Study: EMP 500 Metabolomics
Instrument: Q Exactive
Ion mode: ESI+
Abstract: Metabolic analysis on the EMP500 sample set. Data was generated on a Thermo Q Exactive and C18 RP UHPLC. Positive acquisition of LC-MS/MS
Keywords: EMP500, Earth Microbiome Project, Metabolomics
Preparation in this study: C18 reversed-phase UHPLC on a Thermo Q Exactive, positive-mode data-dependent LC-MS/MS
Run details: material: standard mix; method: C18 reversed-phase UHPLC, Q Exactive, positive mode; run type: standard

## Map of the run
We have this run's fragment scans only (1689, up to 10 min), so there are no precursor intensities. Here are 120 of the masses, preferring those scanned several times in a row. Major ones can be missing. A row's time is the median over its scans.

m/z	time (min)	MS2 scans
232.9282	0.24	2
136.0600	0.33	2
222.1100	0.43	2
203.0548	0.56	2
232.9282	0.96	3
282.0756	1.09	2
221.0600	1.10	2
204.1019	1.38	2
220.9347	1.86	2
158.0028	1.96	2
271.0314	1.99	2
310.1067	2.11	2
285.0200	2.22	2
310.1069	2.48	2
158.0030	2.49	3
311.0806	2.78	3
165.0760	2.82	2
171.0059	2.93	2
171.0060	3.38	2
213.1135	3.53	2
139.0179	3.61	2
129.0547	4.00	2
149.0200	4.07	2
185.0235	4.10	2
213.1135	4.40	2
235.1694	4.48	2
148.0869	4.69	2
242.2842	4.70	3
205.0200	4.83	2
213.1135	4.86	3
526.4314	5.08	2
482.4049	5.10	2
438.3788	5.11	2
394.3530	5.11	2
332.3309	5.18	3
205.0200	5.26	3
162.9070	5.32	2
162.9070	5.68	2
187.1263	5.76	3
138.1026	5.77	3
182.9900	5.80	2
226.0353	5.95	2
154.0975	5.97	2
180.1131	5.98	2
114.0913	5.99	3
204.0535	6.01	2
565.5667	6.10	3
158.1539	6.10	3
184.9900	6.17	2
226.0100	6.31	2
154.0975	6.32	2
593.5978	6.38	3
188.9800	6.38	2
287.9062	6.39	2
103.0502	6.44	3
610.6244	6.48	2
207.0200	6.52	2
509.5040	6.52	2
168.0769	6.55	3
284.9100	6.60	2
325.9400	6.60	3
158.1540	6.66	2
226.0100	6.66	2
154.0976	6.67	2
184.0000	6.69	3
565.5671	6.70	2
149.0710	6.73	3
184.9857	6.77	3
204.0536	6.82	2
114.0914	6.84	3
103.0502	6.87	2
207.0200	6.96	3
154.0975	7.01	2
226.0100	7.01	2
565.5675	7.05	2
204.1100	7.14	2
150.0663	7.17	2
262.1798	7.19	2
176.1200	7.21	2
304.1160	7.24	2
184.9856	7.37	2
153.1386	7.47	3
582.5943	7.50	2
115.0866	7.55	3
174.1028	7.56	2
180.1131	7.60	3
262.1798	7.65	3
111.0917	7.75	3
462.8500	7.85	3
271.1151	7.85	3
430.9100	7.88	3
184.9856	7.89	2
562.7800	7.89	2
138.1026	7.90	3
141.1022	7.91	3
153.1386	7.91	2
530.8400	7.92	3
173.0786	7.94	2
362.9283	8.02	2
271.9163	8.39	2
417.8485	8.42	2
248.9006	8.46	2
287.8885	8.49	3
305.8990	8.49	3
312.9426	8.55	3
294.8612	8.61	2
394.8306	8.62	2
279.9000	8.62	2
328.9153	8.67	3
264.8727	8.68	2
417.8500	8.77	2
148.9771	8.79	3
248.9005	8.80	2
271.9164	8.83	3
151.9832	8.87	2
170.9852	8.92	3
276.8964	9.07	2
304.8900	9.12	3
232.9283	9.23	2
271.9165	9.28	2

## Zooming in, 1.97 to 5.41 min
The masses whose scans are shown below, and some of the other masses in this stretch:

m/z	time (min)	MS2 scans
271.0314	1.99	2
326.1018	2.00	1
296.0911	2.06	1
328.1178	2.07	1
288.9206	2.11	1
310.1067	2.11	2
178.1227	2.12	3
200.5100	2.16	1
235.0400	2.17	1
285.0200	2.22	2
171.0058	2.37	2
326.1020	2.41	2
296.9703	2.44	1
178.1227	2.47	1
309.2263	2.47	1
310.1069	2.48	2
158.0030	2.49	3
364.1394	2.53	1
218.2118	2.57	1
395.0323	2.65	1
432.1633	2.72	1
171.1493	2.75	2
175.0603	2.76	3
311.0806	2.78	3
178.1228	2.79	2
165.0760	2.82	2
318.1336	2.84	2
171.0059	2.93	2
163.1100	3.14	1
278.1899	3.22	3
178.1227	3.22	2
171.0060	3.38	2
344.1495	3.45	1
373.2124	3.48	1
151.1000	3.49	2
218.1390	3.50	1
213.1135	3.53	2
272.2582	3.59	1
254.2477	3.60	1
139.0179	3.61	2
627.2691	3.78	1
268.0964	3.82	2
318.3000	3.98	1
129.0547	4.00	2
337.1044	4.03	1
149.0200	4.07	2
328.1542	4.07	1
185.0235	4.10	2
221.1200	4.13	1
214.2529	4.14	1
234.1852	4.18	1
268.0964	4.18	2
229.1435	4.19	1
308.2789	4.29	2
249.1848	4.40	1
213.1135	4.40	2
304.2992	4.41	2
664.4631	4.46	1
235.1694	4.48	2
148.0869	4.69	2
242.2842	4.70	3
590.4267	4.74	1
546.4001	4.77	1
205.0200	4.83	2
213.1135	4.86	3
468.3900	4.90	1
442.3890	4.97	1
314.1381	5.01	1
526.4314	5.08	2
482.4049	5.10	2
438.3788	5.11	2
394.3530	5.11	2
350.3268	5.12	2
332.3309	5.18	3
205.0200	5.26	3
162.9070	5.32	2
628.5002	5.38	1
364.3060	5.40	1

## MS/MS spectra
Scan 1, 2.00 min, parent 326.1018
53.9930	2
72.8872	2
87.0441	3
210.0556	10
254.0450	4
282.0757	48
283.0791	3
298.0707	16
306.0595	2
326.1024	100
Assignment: Composition C18H16NO5+; not identified further. (p = 0.95).
Assigned peaks:
- 326.1024 C18H16NO5+ (precursor)
- 298.0707 C16H12NO5+ (C2H4 lost)
- 282.0757 C16H12NO4+ (C2H4O lost)
- 254.0450 C14H8NO4+ (C4H8O lost)
- 210.0556 C13H8NO2+
- 87.0441 C4H7O2+

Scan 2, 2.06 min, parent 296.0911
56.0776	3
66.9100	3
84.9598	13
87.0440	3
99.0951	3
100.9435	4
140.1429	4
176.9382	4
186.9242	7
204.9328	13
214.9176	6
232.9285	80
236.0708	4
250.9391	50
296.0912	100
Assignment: Reads as inorganic or metal-containing ion. (p = 0.80)

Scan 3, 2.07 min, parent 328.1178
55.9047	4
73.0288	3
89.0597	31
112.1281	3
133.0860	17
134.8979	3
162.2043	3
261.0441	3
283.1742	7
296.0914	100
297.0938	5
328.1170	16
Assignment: Likely formula C18H17NO5 ([M+H]+, ion C18H18NO5+). (p = 0.80).
Assigned peaks:
- 328.1170 C18H18NO5+ (precursor)
- 296.0914 C17H14NO4+ (CH4O lost)

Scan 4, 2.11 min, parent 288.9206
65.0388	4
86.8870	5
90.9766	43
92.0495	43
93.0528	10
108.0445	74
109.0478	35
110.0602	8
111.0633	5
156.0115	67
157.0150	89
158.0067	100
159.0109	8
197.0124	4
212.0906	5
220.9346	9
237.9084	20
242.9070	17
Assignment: Reads as inorganic or metal-containing ion. This scan alone may not settle the call. (p = 0.78)

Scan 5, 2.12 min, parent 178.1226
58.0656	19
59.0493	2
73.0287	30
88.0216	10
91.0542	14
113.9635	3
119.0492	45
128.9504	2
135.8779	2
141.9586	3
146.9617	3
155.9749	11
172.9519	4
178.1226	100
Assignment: Composition C11H16NO+; not identified further. (p = 1.00).
Assigned peaks:
- 178.1226 C11H16NO+ (precursor)
- 119.0492 C8H7O+ (C3H9N lost)
- 91.0542 C7H7+ (C4H9NO lost)
- 59.0493 C3H7O+
- 58.0656 C3H8N+
Structure candidates for C11H16NO [M]+, most likely first:
- 40% trimethyl(phenacyl)azanium, C[N+](C)(C)CC(=O)c1ccccc1
- 14% (2-formylphenyl)methyl-trimethylazanium, C[N+](C)(C)Cc1ccccc1C=O
- 10% (3-formylphenyl)methyl-trimethylazanium, C[N+](C)(C)Cc1cccc(C=O)c1
- 3% (4-formylphenyl)methyl-trimethylazanium, C[N+](C)(C)Cc1ccc(C=O)cc1
- 33% something else

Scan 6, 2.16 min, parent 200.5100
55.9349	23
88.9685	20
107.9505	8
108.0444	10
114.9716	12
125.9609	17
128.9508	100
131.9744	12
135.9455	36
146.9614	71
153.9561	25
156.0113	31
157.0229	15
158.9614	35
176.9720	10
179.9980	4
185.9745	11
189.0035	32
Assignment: Reads as inorganic or metal-containing ion. (p = 0.80)

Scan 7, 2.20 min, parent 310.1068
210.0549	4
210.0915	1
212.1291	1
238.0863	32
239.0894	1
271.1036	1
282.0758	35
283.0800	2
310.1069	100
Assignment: Tentative composition C18H16NO4+. (p = 0.58).
Assigned peaks:
- 310.1069 C18H16NO4+ (precursor)
- 282.0758 C16H12NO4+ (C2H4 lost)
- 238.0863 C15H12NO2+ (C3H4O2 lost)
- 210.0549 C13H8NO2+

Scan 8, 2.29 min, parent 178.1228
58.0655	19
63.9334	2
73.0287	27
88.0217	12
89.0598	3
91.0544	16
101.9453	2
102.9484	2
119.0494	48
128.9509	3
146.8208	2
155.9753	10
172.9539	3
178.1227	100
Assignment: Composition C11H16NO+; not identified further. (p = 1.00).
Assigned peaks:
- 178.1227 C11H16NO+ (precursor)
- 119.0494 C8H7O+ (C3H9N lost)
- 91.0544 C7H7+ (C4H9NO lost)
- 58.0655 C3H8N+
Structure candidates for C11H16NO [M]+, most likely first:
- 40% trimethyl(phenacyl)azanium, C[N+](C)(C)CC(=O)c1ccccc1
- 14% (2-formylphenyl)methyl-trimethylazanium, C[N+](C)(C)Cc1ccccc1C=O
- 10% (3-formylphenyl)methyl-trimethylazanium, C[N+](C)(C)Cc1cccc(C=O)c1
- 3% (4-formylphenyl)methyl-trimethylazanium, C[N+](C)(C)Cc1ccc(C=O)cc1
- 33% something else

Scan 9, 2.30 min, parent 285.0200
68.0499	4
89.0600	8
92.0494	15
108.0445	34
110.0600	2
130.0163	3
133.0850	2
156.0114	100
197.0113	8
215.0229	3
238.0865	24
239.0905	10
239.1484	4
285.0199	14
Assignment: Formula C10H9ClN4O2S, ion [M+H]+. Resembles Sulfachloropyridazine (c1(S(=O)(=O)Nc2ccc(Cl)nn2)ccc(N)cc1) but not peak for peak; possibly an isomer. Compound class: Benzene and substituted derivatives.
Assigned peaks:
- 285.0199 C10H10ClN4O2S+ (precursor)
- 156.0114 C6H6NO2S+
- 130.0163 C4H5ClN3+
- 110.0600 C6H8NO+
- 108.0445 C6H6NO+
- 92.0494 C6H6N+

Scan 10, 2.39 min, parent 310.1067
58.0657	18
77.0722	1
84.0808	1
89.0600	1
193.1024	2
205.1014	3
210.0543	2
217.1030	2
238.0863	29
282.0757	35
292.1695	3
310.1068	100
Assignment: Tentative composition C18H16NO4+. (p = 0.67).
Assigned peaks:
- 310.1068 C18H16NO4+ (precursor)
- 282.0757 C16H12NO4+ (C2H4 lost)
- 238.0863 C15H12NO2+ (C3H4O2 lost)
- 210.0543 C13H8NO2+
- 205.1014 C16H13+
- 58.0657 C3H8N+

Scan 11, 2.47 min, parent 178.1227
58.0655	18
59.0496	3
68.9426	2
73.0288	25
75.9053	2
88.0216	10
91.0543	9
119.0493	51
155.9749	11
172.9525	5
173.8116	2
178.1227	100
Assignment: Composition C11H16NO+; not identified further. (p = 1.00).
Assigned peaks:
- 178.1227 C11H16NO+ (precursor)
- 119.0493 C8H7O+ (C3H9N lost)
- 91.0543 C7H7+ (C4H9NO lost)
- 59.0496 C3H7O+
- 58.0655 C3H8N+
Structure candidates for C11H16NO [M]+, most likely first:
- 40% trimethyl(phenacyl)azanium, C[N+](C)(C)CC(=O)c1ccccc1
- 14% (2-formylphenyl)methyl-trimethylazanium, C[N+](C)(C)Cc1ccccc1C=O
- 10% (3-formylphenyl)methyl-trimethylazanium, C[N+](C)(C)Cc1cccc(C=O)c1
- 3% (4-formylphenyl)methyl-trimethylazanium, C[N+](C)(C)Cc1ccc(C=O)cc1
- 33% something else

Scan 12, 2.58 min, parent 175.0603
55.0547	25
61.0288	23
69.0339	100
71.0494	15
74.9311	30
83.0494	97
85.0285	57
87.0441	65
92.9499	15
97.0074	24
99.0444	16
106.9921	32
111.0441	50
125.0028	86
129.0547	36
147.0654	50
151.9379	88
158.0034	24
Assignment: Composition C7H11O5+; not identified further. (p = 0.99).
Assigned peaks:
- 147.0654 C6H11O4+ (CO lost)
- 129.0547 C6H9O3+ (CH2O2 lost)
- 111.0441 C6H7O2+ (CH2O2 + H2O lost)
- 99.0444 C5H7O2+ (C2H4O3 lost)
- 87.0441 C4H7O2+ (C3H4O3 lost)
- 85.0285 C4H5O2+ (C3H6O3 lost)
- 83.0494 C5H7O+ (C2H4O4 lost)
- 71.0494 C4H7O+
- 69.0339 C4H5O+
- 61.0288 C2H5O2+
- 55.0547 C4H7+
Structure candidates, most likely first:
- 29% O=COC1COC2C(O)COC12 as [M+H]+
- 6% O=COC(CO)C1OCC(O)C1O as [M+H-H2O]+
- 3% [2-(3,4-dihydroxyoxolan-2-yl)-2-hydroxyethyl] formate, O=COCC(O)C1OCC(O)C1O as [M+H-H2O]+
- 62% something else

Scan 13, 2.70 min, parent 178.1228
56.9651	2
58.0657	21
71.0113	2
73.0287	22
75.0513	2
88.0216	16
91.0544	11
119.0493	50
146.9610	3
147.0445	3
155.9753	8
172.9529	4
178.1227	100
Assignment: Composition C11H16NO+; not identified further. (p = 1.00).
Assigned peaks:
- 178.1227 C11H16NO+ (precursor)
- 119.0493 C8H7O+ (C3H9N lost)
- 91.0544 C7H7+ (C4H9NO lost)
- 58.0657 C3H8N+
Structure candidates for C11H16NO [M]+, most likely first:
- 40% trimethyl(phenacyl)azanium, C[N+](C)(C)CC(=O)c1ccccc1
- 14% (2-formylphenyl)methyl-trimethylazanium, C[N+](C)(C)Cc1ccccc1C=O
- 10% (3-formylphenyl)methyl-trimethylazanium, C[N+](C)(C)Cc1cccc(C=O)c1
- 3% (4-formylphenyl)methyl-trimethylazanium, C[N+](C)(C)Cc1ccc(C=O)cc1
- 33% something else

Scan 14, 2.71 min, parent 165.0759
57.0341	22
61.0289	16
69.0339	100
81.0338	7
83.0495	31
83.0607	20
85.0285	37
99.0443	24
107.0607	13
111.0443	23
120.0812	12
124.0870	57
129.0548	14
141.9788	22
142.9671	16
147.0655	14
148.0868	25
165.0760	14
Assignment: Neutral losses: H2O to 147.0655, 2 H2O to 129.0548, 3 H2O to 111.0443. Fragments with one fitting formula: 147.0655 C6H11O4+, 107.0607 C6H7N2+, 99.0443 C5H7O2+, 83.0607 C4H7N2+, 61.0289 C2H5O2+, 57.0341 C3H5O+. Formula: undetermined. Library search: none.

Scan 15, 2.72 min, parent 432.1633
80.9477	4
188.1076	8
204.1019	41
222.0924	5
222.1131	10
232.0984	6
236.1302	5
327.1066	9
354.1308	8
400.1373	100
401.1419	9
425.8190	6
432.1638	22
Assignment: Likely formula C20H27NO8 ([M+Na]+, ion C20H27NNaO8+). This ion alone may not settle the call. (p = 0.77).
Assigned peaks:
- 432.1638 C20H27NNaO8+ (precursor)
- 400.1373 C19H23NNaO7+ (CH4O lost)
- 354.1308 C18H21NNaO5+ (C2H6O3 lost)
- 327.1066 C15H19O8+
- 222.1131 C12H16NO3+
- 222.0924 C15H12NO+
- 204.1019 C12H14NO2+
- 188.1076 C12H14NO+

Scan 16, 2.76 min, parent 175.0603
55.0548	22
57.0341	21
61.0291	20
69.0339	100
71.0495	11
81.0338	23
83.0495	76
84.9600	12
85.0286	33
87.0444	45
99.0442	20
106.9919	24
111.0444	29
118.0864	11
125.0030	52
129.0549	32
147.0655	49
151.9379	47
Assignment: Composition C7H11O5+; not identified further. (p = 0.99).
Assigned peaks:
- 147.0655 C6H11O4+ (CO lost)
- 129.0549 C6H9O3+ (CH2O2 lost)
- 111.0444 C6H7O2+ (CH2O2 + H2O lost)
- 99.0442 C5H7O2+ (C2H4O3 lost)
- 87.0444 C4H7O2+ (C3H4O3 lost)
- 85.0286 C4H5O2+ (C3H6O3 lost)
- 83.0495 C5H7O+ (C2H4O4 lost)
- 81.0338 C5H5O+ (C2H6O4 lost)
- 71.0495 C4H7O+
- 69.0339 C4H5O+
- 61.0291 C2H5O2+
- 57.0341 C3H5O+
- 55.0548 C4H7+
Structure candidates, most likely first:
- 29% O=COC1COC2C(O)COC12 as [M+H]+
- 6% O=COC(CO)C1OCC(O)C1O as [M+H-H2O]+
- 3% [2-(3,4-dihydroxyoxolan-2-yl)-2-hydroxyethyl] formate, O=COCC(O)C1OCC(O)C1O as [M+H-H2O]+
- 62% something else

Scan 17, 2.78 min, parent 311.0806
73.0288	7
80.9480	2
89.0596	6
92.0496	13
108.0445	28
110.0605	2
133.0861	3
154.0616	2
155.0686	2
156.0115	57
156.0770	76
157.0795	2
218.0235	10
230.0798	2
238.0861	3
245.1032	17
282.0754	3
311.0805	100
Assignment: Sulfadimethoxine, C12H14N4O4S, [M+H]+, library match (level 2). SMILES COc1cc(NS(=O)(=O)c2ccc(N)cc2)nc(OC)n1. Belongs to Benzenoids > Benzene and substituted derivatives.
Assigned peaks:
- 311.0805 C12H15N4O4S+ (precursor)
- 245.1032 C12H13N4O2+ (H2O2S lost)
- 218.0235 C6H8N3O4S+ (*S(=O)(=O)Nc1cc(OC)nc(OC)n1)
- 156.0770 C6H10N3O2+ (*Nc1cc(OC)nc(OC)n1)
- 156.0115 C6H6NO2S+ (*S(=O)(=O)c1ccc(N)cc1)
- 154.0616 C6H8N3O2+ (*Nc1cc(OC)nc(OC)n1)
- 110.0605 C6H8NO+
- 108.0445 C6H6NO+
- 92.0496 C6H6N+ (*c1ccc(N)cc1)

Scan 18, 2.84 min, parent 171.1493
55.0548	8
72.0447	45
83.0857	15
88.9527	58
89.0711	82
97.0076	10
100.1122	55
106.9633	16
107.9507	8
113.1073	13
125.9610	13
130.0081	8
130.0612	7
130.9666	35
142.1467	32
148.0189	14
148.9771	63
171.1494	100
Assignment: Likely formula C9H18N2O ([M+H]+, ion C9H19N2O+). (p = 0.90).
Assigned peaks:
- 171.1494 C9H19N2O+ (precursor)
- 113.1073 C6H13N2+ (C3H6O lost)
- 100.1122 C6H14N+ (C3H5NO lost)
- 89.0711 C3H9N2O+ (C6H10 lost)
- 83.0857 C6H11+ (C3H8N2O lost)
- 72.0447 C3H6NO+ (C6H13N lost)
- 55.0548 C4H7+
Structure candidates for C9H18N2O [M+H]+, most likely first:
- 33% 3-Cyclohexyl-1,1-dimethylurea, CN(C)C(=O)NC1CCCCC1
- 4% 1-Cyclohexyl-3-ethylurea, CCNC(=O)NC1CCCCC1
- 63% something else

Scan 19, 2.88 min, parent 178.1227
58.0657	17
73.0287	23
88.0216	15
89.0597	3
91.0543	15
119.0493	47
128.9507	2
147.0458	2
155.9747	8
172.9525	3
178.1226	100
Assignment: Composition C11H16NO+; not identified further. (p = 1.00).
Assigned peaks:
- 178.1226 C11H16NO+ (precursor)
- 119.0493 C8H7O+ (C3H9N lost)
- 91.0543 C7H7+ (C4H9NO lost)
- 58.0657 C3H8N+
Structure candidates for C11H16NO [M]+, most likely first:
- 40% trimethyl(phenacyl)azanium, C[N+](C)(C)CC(=O)c1ccccc1
- 14% (2-formylphenyl)methyl-trimethylazanium, C[N+](C)(C)Cc1ccccc1C=O
- 10% (3-formylphenyl)methyl-trimethylazanium, C[N+](C)(C)Cc1cccc(C=O)c1
- 3% (4-formylphenyl)methyl-trimethylazanium, C[N+](C)(C)Cc1ccc(C=O)cc1
- 33% something else

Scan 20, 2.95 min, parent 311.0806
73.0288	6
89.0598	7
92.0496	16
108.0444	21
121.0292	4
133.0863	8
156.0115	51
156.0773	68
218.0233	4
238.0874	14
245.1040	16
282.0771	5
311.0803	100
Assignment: Level 2: Sulfadimethoxine | C12H14N4O4S | [M+H]+ | COc1cc(NS(=O)(=O)c2ccc(N)cc2)nc(OC)n1 Ambiguous: Sulfadoxine (COc1ncnc(NS(=O)(=O)c2ccc(N)cc2)c1OC) fits too. Compound class: Benzenoids / Benzene and substituted derivatives.
Assigned peaks:
- 311.0803 C12H15N4O4S+ (precursor)
- 245.1040 C12H13N4O2+ (H2O2S lost)
- 218.0233 C6H8N3O4S+ (C6H7N lost)
- 156.0773 C6H10N3O2+
- 156.0115 C6H6NO2S+
- 108.0444 C6H6NO+
- 92.0496 C6H6N+

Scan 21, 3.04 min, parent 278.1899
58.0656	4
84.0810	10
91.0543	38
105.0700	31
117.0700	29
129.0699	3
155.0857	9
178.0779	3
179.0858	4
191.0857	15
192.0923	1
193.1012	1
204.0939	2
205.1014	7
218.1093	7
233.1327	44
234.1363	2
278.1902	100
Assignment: Amitriptyline, C20H23N, [M+H]+, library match (level 2). SMILES CN(C)CCC=C1c2ccccc2CCc2ccccc21. Class: Benzenoids / Dibenzocycloheptenes.
Assigned peaks:
- 278.1902 C20H24N+ (precursor)
- 233.1327 C18H17+ (C2H7N lost)
- 218.1093 C17H14+•
- 205.1014 C16H13+ (*C=C1c2ccccc2CCc2ccccc21)
- 193.1012 C15H13+ (C5H11N lost)
- 191.0857 C15H11+ (C5H13N lost)
- 179.0858 C14H11+ (C6H13N lost)
- 155.0857 C12H11+
- 129.0699 C10H9+
- 117.0700 C9H9+
- 105.0700 C8H9+
- 91.0543 C7H7+ benzyl/tropylium
- 84.0810 C5H10N+
- 58.0656 C3H8N+ dimethyliminium

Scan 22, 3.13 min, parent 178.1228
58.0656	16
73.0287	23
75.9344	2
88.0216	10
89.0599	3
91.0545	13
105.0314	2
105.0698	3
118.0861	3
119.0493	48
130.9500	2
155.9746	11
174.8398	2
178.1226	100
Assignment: Composition C11H16NO+; not identified further. (p = 1.00).
Assigned peaks:
- 178.1226 C11H16NO+ (precursor)
- 119.0493 C8H7O+ (C3H9N lost)
- 105.0698 C8H9+ (C3H7NO lost)
- 91.0545 C7H7+ (C4H9NO lost)
- 58.0656 C3H8N+
Structure candidates for C11H16NO [M]+, most likely first:
- 40% trimethyl(phenacyl)azanium, C[N+](C)(C)CC(=O)c1ccccc1
- 14% (2-formylphenyl)methyl-trimethylazanium, C[N+](C)(C)Cc1ccccc1C=O
- 10% (3-formylphenyl)methyl-trimethylazanium, C[N+](C)(C)Cc1cccc(C=O)c1
- 3% (4-formylphenyl)methyl-trimethylazanium, C[N+](C)(C)Cc1ccc(C=O)cc1
- 33% something else

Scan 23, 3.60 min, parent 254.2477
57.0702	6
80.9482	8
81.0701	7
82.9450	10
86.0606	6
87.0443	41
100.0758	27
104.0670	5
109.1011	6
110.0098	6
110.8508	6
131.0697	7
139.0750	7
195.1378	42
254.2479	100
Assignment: Composition C16H32NO+; not identified further. This scan alone may not settle the call.

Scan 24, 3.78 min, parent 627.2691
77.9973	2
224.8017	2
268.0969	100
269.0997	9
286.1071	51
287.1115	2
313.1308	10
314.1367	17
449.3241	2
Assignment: Composition C36H39N2O8+; not identified further. (p = 0.99). Likely class: Coumarins and derivatives.
Assigned peaks:
- 314.1367 C15H22O7+•
- 286.1071 C16H16NO4+
- 268.0969 C16H14NO3+

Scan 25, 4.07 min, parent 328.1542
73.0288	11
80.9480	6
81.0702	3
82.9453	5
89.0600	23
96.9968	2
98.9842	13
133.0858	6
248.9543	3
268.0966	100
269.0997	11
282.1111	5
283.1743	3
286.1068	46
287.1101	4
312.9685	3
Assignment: Likely formula C19H21NO4 ([M+H]+, ion C19H22NO4+). (p = 0.95).
Assigned peaks:
- 286.1068 C16H16NO4+ (C3H6 lost)
- 268.0966 C16H14NO3+ (C3H8O lost)
- 73.0288 C3H5O2+
Structure candidates for C19H21NO4 [M+H]+, most likely first:
- 46% CC(C)OC(=O)c1cc2cc3c4c(c2oc1=O)CCCN4CCC3
- 3% CCCOC(=O)c1cc2cc3c4c(c2oc1=O)CCCN4CCC3 (in silico)
- 51% something else

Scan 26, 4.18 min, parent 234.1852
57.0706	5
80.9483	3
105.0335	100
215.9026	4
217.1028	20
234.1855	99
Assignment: Composition C15H24NO+; not identified further. (p = 0.99). Likely class: Benzene and substituted derivatives.
Assigned peaks:
- 234.1855 C15H24NO+ (precursor)
- 105.0335 C7H5O+
- 57.0706 C4H9+

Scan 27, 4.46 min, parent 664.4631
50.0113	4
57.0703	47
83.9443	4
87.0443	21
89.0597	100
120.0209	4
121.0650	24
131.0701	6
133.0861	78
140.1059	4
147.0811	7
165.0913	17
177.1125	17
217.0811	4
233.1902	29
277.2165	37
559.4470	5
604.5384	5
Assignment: Likely formula C34H62O11 ([M+NH4]+, ion C34H66NO11+). (p = 0.97).
Assigned peaks:
- 277.2165 C18H29O2+
- 233.1902 C16H25O+
- 177.1125 C8H17O4+
- 165.0913 C10H13O2+
- 147.0811 C10H11O+
- 133.0861 C6H13O3+
- 131.0701 C6H11O3+
- 121.0650 C8H9O+
- 89.0597 C4H9O2+
- 87.0443 C4H7O2+
- 57.0703 C4H9+
Structure candidates for C34H62O11 [M+NH4]+, most likely first:
- 48% Oxtoxynol-10, CC(C)(C)CC(C)(C)c1ccc(OCCOCCOCCOCCOCCOCCOCCOCCOCCOCCO)cc1
- 10% CCCCCCCCc1ccc(OCCOCCOCCOCCOCCOCCOCCOCCOCCOCCO)cc1
- 42% something else

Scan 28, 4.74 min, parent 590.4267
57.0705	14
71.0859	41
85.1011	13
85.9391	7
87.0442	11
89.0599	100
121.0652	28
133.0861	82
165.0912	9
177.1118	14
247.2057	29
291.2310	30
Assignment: Likely formula C31H56O9 ([M+NH4]+, ion C31H60NO9+). (p = 0.97). Likely class: Phenol ethers.
Assigned peaks:
- 247.2057 C17H27O+
- 165.0912 C10H13O2+
- 121.0652 C8H9O+
- 87.0442 C4H7O2+
- 85.1011 C6H13+
- 71.0859 C5H11+
- 57.0705 C4H9+
Structure candidates for C31H56O9 [M+NH4]+, most likely first:
- 42% CCCCCCCCCc1ccc(OCCOCCOCCOCCOCCOCCOCCOCCO)cc1
- 7% CCCCCCC(C)(C)c1ccc(OCCOCCOCCOCCOCCOCCOCCOCCO)cc1
- 3% CCC(C)CCC(CC)c1ccc(OCCOCCOCCOCCOCCOCCOCCOCCO)cc1
- 48% something else

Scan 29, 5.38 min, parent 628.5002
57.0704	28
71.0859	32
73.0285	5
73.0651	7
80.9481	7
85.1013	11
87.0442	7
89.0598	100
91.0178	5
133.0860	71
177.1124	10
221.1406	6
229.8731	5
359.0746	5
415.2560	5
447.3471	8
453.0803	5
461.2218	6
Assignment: Likely formula C32H66O10 ([M+NH4]+, ion C32H70NO10+). (p = 0.95). Likely class: Organooxygen compounds.
Assigned peaks:
- 177.1124 C8H17O4+
- 133.0860 C6H13O3+
- 89.0598 C4H9O2+
- 87.0442 C4H7O2+
- 85.1013 C6H13+
- 73.0651 C4H9O+
- 73.0285 C3H5O2+
- 71.0859 C5H11+
- 57.0704 C4H9+
Structure candidates for C32H66O10 [M+NH4]+, most likely first:
- 50% CCCCCCCCCCCCCCOCCOCCOCCOCCOCCOCCOCCOCCOCCO
- 50% something else

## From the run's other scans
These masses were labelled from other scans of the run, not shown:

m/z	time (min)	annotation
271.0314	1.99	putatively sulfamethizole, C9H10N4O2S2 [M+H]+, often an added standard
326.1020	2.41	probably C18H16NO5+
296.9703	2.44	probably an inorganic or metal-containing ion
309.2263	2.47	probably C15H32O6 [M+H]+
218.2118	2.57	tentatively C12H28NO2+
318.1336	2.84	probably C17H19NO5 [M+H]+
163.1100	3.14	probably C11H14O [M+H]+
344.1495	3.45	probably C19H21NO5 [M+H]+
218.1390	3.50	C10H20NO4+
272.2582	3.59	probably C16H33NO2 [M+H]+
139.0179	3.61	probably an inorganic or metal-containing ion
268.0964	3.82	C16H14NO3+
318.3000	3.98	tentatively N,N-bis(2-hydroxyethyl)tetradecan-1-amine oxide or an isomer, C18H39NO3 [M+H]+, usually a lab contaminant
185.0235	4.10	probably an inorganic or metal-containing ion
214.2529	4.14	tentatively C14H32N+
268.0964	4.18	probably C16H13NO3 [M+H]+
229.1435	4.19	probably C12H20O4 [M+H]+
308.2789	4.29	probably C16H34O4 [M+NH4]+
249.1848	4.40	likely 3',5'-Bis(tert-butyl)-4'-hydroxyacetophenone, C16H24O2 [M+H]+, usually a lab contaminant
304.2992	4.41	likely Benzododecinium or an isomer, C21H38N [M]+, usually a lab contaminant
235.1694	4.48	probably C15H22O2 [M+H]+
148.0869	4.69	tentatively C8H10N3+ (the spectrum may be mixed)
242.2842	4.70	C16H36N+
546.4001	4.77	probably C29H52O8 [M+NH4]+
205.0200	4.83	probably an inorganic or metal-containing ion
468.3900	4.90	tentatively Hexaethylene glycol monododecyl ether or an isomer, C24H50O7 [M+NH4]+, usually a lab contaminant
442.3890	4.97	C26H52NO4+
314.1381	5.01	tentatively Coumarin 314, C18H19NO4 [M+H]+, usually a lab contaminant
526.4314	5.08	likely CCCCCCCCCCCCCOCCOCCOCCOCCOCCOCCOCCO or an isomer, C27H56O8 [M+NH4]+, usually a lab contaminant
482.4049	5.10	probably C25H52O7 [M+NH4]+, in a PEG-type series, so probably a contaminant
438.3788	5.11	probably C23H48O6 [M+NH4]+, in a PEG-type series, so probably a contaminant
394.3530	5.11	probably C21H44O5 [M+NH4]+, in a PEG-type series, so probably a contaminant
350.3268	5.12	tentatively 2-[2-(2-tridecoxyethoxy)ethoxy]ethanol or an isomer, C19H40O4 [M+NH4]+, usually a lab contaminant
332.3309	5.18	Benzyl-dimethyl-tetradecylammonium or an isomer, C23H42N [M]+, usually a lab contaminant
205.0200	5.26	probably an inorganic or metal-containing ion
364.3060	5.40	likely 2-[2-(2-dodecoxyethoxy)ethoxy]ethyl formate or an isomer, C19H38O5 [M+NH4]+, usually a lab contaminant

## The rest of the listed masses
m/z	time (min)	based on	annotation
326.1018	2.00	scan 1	C18H16NO5+
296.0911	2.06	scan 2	probably an inorganic or metal-containing ion
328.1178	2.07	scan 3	probably C18H17NO5 [M+H]+
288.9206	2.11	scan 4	probably an inorganic or metal-containing ion
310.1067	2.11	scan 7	tentatively C18H16NO4+
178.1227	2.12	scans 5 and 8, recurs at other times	C11H16NO+ (perhaps background, or a peak's tail)
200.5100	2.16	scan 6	probably an inorganic or metal-containing ion
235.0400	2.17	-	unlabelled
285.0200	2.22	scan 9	tentatively Sulfachloropyridazine or an isomer, C10H9ClN4O2S [M+H]+, often an added standard
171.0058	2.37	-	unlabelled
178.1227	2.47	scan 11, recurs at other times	C11H16NO+ (perhaps background, or a peak's tail)
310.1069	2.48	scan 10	tentatively C18H16NO4+
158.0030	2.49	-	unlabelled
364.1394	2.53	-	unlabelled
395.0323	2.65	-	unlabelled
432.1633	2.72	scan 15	probably C20H27NO8 [M+Na]+
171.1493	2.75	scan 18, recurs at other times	probably C9H18N2O [M+H]+ (perhaps background, or a peak's tail)
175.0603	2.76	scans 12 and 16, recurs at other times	C7H11O5+ (perhaps background, or a peak's tail)
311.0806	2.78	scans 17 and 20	putatively Sulfadimethoxine, C12H14N4O4S [M+H]+, often an added standard
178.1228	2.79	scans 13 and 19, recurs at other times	C11H16NO+ (perhaps background, or a peak's tail)
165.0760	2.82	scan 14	unlabelled
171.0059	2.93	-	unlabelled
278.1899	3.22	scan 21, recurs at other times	putatively Amitriptyline, C20H23N [M+H]+ (perhaps background, or a peak's tail)
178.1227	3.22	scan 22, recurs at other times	C11H16NO+ (perhaps background, or a peak's tail)
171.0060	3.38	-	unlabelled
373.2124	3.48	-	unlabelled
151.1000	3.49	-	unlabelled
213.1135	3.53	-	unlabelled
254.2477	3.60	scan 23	probably C16H32NO+
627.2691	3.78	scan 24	C36H39N2O8+
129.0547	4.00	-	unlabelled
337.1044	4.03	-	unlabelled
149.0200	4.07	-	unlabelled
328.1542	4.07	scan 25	probably C19H21NO4 [M+H]+
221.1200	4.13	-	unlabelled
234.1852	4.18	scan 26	C15H24NO+
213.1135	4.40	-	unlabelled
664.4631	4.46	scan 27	probably C34H62O11 [M+NH4]+, in a PEG-type series, so probably a contaminant
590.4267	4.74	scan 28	probably C31H56O9 [M+NH4]+
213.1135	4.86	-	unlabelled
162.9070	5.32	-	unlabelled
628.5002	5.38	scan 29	probably C32H66O10 [M+NH4]+, in a PEG-type series, so probably a contaminant